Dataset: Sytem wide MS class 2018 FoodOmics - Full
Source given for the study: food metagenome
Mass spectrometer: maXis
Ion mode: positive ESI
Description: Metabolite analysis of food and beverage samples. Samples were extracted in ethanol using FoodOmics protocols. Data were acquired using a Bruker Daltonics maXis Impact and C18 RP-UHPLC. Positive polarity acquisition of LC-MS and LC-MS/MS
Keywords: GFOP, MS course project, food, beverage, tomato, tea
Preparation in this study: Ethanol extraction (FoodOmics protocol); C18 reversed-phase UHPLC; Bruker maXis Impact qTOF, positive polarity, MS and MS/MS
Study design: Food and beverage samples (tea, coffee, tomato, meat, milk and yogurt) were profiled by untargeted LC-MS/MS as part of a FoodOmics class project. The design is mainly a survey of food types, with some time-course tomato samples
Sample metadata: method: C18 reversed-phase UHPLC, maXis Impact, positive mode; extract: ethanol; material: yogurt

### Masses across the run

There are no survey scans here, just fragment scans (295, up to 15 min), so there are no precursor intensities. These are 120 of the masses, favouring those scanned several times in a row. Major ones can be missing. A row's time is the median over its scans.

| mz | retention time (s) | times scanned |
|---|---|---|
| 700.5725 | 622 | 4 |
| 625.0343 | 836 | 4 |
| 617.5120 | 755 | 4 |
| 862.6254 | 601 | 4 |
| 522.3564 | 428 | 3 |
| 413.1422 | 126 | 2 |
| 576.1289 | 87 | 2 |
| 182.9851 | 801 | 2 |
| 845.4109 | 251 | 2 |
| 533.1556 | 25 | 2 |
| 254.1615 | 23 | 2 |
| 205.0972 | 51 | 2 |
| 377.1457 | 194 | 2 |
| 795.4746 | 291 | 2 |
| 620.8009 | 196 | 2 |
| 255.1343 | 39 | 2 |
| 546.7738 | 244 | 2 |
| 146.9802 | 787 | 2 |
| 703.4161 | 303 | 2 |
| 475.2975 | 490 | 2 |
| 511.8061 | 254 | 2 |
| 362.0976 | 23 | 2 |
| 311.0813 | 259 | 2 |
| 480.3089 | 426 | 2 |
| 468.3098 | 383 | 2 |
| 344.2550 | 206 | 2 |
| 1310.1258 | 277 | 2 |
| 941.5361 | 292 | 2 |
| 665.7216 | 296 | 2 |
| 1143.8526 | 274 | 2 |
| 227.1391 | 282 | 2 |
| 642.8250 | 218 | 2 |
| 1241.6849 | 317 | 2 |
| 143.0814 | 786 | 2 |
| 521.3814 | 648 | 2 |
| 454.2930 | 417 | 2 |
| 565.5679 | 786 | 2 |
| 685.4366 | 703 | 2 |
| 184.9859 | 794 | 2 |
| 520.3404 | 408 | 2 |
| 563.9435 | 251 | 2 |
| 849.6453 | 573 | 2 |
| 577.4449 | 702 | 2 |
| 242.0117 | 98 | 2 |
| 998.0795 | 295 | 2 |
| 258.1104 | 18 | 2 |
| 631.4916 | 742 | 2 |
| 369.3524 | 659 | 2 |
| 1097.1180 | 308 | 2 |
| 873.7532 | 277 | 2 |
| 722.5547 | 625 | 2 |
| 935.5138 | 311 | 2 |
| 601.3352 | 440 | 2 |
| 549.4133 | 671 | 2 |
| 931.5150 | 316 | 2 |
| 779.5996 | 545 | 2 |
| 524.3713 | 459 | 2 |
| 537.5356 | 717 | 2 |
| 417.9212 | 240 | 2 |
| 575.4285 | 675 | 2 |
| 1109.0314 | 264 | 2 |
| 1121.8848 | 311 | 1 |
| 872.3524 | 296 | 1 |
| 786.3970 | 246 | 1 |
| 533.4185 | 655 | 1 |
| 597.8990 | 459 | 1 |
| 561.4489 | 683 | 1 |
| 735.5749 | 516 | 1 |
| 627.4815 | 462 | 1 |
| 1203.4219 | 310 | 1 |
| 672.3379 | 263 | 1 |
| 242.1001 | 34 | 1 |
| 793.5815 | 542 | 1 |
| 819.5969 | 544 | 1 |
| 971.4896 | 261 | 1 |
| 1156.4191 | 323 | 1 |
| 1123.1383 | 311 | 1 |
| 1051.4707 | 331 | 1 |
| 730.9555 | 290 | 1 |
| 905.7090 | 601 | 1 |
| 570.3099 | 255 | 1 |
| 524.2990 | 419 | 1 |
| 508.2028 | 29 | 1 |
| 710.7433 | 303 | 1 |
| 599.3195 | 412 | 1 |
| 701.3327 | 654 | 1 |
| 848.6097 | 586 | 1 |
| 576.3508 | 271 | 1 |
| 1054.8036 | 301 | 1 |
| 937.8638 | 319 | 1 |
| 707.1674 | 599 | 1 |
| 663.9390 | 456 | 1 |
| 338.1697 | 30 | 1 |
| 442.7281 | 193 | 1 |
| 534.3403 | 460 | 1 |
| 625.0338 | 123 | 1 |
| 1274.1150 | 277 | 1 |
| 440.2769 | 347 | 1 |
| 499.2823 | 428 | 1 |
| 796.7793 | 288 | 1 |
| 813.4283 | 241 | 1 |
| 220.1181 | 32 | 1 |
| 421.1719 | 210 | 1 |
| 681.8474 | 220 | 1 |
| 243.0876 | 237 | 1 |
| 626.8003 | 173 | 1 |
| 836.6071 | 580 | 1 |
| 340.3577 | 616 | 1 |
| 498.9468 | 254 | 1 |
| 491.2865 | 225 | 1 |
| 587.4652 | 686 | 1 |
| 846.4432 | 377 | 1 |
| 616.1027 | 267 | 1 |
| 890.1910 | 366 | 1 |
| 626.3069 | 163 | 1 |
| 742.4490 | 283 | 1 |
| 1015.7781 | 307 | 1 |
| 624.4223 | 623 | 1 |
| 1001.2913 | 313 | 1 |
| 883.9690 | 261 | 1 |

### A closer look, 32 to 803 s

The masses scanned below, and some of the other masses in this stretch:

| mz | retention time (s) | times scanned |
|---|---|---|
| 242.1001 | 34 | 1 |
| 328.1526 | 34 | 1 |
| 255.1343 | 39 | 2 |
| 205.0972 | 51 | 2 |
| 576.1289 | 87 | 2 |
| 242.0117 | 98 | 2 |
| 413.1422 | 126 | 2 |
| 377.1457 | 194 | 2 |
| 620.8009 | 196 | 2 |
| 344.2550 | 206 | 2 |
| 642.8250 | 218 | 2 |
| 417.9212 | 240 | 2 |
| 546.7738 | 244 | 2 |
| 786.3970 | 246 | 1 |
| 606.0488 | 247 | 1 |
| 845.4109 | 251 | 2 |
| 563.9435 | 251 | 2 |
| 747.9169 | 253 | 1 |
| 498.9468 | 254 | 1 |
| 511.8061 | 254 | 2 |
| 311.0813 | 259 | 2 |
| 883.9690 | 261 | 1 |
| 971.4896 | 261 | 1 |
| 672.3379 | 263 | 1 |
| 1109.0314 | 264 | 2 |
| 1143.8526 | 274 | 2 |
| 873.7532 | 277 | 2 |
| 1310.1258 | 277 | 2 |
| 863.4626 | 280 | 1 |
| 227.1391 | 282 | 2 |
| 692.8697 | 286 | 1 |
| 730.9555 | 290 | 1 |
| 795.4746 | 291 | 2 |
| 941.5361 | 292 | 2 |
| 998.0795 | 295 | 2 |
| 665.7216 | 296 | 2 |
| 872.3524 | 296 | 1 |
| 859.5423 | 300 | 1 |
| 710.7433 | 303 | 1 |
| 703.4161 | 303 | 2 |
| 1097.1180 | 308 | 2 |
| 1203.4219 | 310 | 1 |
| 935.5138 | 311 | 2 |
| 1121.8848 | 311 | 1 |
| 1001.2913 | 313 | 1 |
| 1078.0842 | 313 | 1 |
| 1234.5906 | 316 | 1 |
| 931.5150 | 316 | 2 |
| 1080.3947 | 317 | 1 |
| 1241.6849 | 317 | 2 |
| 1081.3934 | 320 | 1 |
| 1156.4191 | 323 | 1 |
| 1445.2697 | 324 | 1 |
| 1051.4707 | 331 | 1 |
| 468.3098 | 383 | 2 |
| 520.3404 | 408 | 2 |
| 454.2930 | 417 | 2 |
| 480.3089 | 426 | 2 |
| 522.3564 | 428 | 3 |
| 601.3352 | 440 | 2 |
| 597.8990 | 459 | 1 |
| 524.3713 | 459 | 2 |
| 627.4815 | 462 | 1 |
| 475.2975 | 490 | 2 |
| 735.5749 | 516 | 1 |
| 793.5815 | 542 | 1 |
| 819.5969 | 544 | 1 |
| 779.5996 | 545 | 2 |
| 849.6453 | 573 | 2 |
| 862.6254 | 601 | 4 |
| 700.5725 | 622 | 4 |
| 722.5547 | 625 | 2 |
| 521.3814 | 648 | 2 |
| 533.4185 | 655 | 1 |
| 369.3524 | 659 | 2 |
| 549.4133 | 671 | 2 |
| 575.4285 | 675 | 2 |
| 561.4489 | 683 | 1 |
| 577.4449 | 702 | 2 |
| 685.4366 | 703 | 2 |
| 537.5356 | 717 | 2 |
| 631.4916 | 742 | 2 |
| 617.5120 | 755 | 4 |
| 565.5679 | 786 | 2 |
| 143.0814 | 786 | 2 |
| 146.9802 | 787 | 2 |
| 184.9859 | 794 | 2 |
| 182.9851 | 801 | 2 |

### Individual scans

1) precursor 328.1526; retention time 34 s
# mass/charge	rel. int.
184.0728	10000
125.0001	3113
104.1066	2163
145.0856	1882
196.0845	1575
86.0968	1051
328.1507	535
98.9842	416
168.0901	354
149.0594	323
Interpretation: Ion formula probably C12H27NO7P+.
Ranked candidates for C12H26NO7P [M+H]+: PC(O-2:0/2:0), CCOCC(COP(=O)([O-])OCC[N+](C)(C)C)OC(C)=O, p=0.21; not listed, p=0.79

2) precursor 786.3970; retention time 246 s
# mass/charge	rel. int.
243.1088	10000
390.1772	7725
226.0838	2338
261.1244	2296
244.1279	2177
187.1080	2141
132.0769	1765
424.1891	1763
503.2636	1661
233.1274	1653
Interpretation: No confident formula. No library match.

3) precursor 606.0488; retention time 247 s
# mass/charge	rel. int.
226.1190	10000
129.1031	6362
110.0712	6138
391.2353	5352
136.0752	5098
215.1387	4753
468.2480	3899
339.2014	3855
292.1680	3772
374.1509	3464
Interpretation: Low-mass fragments fit 129.1031 C6H13N2O+, 110.0712 C5H8N3+. No confident formula. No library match.

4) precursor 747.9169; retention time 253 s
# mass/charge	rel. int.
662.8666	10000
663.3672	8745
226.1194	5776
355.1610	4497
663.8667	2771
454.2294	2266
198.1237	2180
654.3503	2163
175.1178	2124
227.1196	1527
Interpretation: No confident formula. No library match.

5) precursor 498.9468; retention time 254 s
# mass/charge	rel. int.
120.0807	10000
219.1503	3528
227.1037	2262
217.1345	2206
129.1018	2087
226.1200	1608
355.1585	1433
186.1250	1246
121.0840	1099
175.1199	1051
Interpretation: Low-mass fragments fit 120.0807 C8H10N+. No confident formula. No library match.

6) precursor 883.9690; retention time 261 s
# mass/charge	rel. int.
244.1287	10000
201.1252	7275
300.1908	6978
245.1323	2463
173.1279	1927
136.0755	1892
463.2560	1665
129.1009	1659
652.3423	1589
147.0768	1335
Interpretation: Low-mass fragments fit 147.0768 C5H11N2O3+. No confident formula. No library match.

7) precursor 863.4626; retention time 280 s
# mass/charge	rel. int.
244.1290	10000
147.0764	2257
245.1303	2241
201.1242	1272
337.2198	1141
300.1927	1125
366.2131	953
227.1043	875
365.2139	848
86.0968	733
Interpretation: Low-mass fragments fit 147.0764 C5H11N2O3+, 86.0968 C5H12N+. No confident formula. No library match.

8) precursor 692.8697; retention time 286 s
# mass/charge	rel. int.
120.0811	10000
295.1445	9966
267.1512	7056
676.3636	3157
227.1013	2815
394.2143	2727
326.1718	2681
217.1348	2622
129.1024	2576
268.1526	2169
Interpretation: Low-mass fragments fit 129.1024 C6H13N2O+, 120.0811 C8H10N+. No confident formula. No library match.

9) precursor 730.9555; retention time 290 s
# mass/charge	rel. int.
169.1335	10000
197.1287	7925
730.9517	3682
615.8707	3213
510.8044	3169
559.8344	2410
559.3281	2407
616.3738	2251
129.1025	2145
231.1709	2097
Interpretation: Low-mass fragments fit 129.1025 C6H13N2O+. No confident formula. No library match.

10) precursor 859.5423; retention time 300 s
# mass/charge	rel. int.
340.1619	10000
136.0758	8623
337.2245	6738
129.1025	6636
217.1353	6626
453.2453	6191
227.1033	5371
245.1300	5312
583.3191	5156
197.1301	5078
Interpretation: Low-mass fragments fit 136.0758 C8H10NO+, 129.1025 C6H13N2O+. No confident formula. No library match.

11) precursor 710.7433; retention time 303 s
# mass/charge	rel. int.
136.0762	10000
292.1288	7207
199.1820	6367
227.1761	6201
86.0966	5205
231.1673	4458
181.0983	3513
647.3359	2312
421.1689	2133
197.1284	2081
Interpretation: Low-mass fragments fit 136.0762 C8H10NO+, 86.0966 C5H12N+. No confident formula. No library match.

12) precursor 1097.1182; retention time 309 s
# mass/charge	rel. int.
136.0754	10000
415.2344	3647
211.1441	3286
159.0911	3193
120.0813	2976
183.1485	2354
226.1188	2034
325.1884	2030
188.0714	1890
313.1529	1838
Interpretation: Low-mass fragments fit 120.0813 C8H10N+. No confident formula. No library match.

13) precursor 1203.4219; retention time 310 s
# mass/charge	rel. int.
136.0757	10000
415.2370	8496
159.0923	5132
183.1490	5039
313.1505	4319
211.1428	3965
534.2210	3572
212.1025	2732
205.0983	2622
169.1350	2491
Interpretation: Low-mass fragments fit 159.0923 C10H11N2+. No confident formula. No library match.

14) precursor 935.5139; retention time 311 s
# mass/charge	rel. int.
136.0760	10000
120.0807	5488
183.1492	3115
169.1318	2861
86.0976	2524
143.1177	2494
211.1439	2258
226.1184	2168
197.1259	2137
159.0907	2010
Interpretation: Low-mass fragments fit 136.0760 C8H10NO+, 120.0807 C8H10N+. No confident formula. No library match.

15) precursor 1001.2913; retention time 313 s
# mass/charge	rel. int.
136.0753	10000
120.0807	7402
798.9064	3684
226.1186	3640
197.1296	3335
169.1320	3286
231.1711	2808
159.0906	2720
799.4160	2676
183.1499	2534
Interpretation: Low-mass fragments fit 120.0807 C8H10N+. No confident formula. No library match.

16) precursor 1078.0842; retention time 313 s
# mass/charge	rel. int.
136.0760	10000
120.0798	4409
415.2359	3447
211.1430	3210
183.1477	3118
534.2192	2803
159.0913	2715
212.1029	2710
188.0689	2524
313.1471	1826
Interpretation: Low-mass fragments fit 159.0913 C10H11N2+, 136.0760 C8H10NO+. No confident formula. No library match.

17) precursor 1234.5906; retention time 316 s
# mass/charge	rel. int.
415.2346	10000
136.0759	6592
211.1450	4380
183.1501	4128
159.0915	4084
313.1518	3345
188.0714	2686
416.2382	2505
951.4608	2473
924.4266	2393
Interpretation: Low-mass fragments fit 159.0915 C10H11N2+, 136.0759 C8H10NO+. No confident formula. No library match.

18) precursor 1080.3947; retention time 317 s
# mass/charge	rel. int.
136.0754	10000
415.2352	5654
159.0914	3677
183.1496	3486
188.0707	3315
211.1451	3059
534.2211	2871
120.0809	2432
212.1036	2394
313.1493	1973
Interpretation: Low-mass fragments fit 159.0914 C10H11N2+, 120.0809 C8H10N+. No confident formula. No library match.

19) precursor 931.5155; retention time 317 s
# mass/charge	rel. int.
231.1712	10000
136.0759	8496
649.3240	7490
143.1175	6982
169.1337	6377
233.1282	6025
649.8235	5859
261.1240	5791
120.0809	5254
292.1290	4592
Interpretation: Low-mass fragments fit 169.1337 C9H17N2O+, 136.0759 C8H10NO+, 120.0809 C8H10N+. No confident formula. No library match.

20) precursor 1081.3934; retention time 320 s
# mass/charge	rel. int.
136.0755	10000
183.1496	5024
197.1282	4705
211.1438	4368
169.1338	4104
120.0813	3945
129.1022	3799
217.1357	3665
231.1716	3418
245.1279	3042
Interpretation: Low-mass fragments fit 169.1338 C9H17N2O+, 120.0813 C8H10N+. No confident formula. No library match.

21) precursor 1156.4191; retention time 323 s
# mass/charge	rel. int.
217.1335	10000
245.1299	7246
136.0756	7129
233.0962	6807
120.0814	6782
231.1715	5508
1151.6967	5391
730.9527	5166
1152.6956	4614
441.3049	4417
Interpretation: Low-mass fragments fit 120.0814 C8H10N+. No confident formula. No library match.

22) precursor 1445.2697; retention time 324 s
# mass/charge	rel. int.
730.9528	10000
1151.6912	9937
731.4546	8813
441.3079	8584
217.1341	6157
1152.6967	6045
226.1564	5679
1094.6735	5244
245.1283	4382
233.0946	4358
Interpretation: No confident formula. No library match.

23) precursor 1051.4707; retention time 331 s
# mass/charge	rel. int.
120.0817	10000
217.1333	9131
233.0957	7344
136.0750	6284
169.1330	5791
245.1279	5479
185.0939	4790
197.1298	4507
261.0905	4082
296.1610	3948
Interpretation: Low-mass fragments fit 120.0817 C8H10N+. No confident formula. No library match.

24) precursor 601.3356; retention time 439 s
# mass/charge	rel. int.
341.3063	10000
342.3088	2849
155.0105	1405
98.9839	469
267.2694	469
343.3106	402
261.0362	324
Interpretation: Probably LPI 18:0, C27H53O12P, as [M+H]+.

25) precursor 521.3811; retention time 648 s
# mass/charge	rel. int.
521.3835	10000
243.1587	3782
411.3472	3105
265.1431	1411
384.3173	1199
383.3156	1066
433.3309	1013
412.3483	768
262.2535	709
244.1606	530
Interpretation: Ion formula probably C29H54NaO6+.

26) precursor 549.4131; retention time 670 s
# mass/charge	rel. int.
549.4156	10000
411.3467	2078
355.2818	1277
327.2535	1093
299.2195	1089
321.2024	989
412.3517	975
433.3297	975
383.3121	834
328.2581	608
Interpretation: Ion formula probably C31H58NaO6+.

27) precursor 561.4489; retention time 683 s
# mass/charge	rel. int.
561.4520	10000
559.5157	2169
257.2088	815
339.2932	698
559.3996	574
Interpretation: Ion formula probably C33H62NaO5+.

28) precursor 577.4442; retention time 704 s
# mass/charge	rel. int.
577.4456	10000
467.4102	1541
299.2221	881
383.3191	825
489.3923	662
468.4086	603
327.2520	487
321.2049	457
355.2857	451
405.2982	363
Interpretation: Ion formula probably C33H62NaO6+.

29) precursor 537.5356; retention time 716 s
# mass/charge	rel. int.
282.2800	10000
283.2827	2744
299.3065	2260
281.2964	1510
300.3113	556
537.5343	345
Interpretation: Tentatively N-[2-(hexadecanoylamino)ethyl]hexadecanamide, CCCCCCCCCCCCCCCC(=O)NCCNC(=O)CCCCCCCCCCCCCCC or a related isomer (C34H68N2O2, [M+H]+). Class: Fatty Acyls.

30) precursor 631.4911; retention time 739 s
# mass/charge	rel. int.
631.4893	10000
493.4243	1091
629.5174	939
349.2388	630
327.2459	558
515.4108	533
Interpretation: Composition C37H68NaO6+; not identified further. This scan alone may not settle the call.

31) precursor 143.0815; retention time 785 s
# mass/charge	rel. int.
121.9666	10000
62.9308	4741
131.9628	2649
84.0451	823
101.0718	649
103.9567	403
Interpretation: Ion formula probably C6H11N2O2+. Much of the strong signal is not assigned to this ion.

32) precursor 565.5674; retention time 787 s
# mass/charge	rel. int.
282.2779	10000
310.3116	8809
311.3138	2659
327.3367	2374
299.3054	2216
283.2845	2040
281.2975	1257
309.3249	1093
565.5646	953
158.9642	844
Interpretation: Ion formula probably C36H73N2O2+. This spectrum alone may not be enough to confirm it.

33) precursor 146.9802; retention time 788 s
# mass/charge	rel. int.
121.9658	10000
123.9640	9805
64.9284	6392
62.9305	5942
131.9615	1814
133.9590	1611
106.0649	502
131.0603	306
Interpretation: Reads as inorganic or metal-containing ion.

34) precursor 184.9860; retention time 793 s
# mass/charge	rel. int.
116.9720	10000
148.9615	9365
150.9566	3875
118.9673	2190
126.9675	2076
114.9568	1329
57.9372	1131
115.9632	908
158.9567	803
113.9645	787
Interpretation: Reads as inorganic or metal-containing ion.

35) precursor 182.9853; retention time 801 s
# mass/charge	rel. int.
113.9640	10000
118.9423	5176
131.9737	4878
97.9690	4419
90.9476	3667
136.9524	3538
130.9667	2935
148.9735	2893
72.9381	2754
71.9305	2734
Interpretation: Reads as inorganic or metal-containing ion.

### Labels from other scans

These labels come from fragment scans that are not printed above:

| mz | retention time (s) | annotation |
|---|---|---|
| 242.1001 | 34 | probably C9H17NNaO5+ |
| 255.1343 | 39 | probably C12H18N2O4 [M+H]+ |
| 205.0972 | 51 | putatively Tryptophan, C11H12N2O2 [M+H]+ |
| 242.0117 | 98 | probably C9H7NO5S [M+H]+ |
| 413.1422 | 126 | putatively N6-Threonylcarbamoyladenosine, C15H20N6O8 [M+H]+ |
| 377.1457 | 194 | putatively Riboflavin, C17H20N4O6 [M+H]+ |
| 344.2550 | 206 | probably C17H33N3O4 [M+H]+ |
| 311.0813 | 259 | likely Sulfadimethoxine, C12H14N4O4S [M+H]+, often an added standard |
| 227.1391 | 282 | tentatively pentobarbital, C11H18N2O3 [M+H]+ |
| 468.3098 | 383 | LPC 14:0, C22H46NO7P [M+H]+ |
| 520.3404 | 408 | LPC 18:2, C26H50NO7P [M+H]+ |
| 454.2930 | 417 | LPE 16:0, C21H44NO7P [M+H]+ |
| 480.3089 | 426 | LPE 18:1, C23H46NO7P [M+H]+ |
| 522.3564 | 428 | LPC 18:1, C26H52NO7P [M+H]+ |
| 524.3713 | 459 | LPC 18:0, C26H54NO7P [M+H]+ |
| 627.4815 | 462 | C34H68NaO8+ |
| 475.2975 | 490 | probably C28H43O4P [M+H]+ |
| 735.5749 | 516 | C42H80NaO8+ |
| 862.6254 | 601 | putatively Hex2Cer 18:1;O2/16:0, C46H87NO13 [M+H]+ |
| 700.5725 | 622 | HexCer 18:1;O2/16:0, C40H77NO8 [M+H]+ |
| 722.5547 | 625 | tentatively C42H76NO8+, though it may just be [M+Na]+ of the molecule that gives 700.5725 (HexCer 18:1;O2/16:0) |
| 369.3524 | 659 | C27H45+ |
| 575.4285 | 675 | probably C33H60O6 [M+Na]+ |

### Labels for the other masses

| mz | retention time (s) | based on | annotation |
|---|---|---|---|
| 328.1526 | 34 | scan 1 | tentatively C12H27NO7P+ |
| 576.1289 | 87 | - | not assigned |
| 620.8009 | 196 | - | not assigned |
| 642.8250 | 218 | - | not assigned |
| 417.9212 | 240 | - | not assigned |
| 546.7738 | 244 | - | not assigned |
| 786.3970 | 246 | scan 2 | not assigned |
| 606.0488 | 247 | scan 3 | not assigned |
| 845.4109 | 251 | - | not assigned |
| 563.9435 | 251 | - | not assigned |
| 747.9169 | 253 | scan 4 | not assigned |
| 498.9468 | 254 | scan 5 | not assigned |
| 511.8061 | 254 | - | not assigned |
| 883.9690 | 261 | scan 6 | not assigned |
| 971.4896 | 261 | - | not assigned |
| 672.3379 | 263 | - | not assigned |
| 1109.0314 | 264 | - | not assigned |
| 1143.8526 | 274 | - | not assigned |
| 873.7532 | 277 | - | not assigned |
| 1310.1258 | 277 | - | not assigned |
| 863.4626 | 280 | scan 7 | not assigned |
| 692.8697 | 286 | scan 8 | not assigned |
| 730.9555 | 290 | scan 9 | not assigned |
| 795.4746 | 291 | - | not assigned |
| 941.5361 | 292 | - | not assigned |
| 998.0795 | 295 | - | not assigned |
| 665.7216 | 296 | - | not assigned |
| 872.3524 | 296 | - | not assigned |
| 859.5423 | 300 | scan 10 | not assigned |
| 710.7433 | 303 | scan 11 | not assigned |
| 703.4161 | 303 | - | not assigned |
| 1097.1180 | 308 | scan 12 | not assigned |
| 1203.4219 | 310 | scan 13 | not assigned |
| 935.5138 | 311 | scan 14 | not assigned |
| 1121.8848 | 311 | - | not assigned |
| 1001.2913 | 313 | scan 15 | not assigned |
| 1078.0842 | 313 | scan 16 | not assigned |
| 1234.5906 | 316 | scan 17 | not assigned |
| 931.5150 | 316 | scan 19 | not assigned |
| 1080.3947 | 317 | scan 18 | not assigned |
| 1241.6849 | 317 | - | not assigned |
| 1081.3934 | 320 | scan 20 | not assigned |
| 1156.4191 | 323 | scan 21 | not assigned |
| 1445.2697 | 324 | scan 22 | not assigned |
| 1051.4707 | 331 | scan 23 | not assigned |
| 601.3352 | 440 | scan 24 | likely LPI 18:0, C27H53O12P [M+H]+ |
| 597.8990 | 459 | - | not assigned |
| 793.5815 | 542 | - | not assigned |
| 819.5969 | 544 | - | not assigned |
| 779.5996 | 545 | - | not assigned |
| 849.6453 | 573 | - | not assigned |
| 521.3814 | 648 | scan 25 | tentatively C29H54NaO6+ |
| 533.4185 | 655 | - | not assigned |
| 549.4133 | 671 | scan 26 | tentatively C31H58NaO6+ |
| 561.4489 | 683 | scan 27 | tentatively C33H62NaO5+ |
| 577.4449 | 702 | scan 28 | tentatively C33H62NaO6+ |
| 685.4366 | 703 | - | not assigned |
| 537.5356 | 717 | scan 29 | tentatively N-[2-(hexadecanoylamino)ethyl]hexadecanamide or an isomer, C34H68N2O2 [M+H]+, usually a lab contaminant |
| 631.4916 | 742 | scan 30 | probably C37H68NaO6+ |
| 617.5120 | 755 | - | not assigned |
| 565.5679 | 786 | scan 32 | tentatively C36H73N2O2+ |
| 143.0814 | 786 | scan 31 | tentatively C6H11N2O2+ (the spectrum may be mixed) |
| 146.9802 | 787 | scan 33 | probably an inorganic or metal-containing ion |
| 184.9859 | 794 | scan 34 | probably an inorganic or metal-containing ion |
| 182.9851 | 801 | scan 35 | probably an inorganic or metal-containing ion |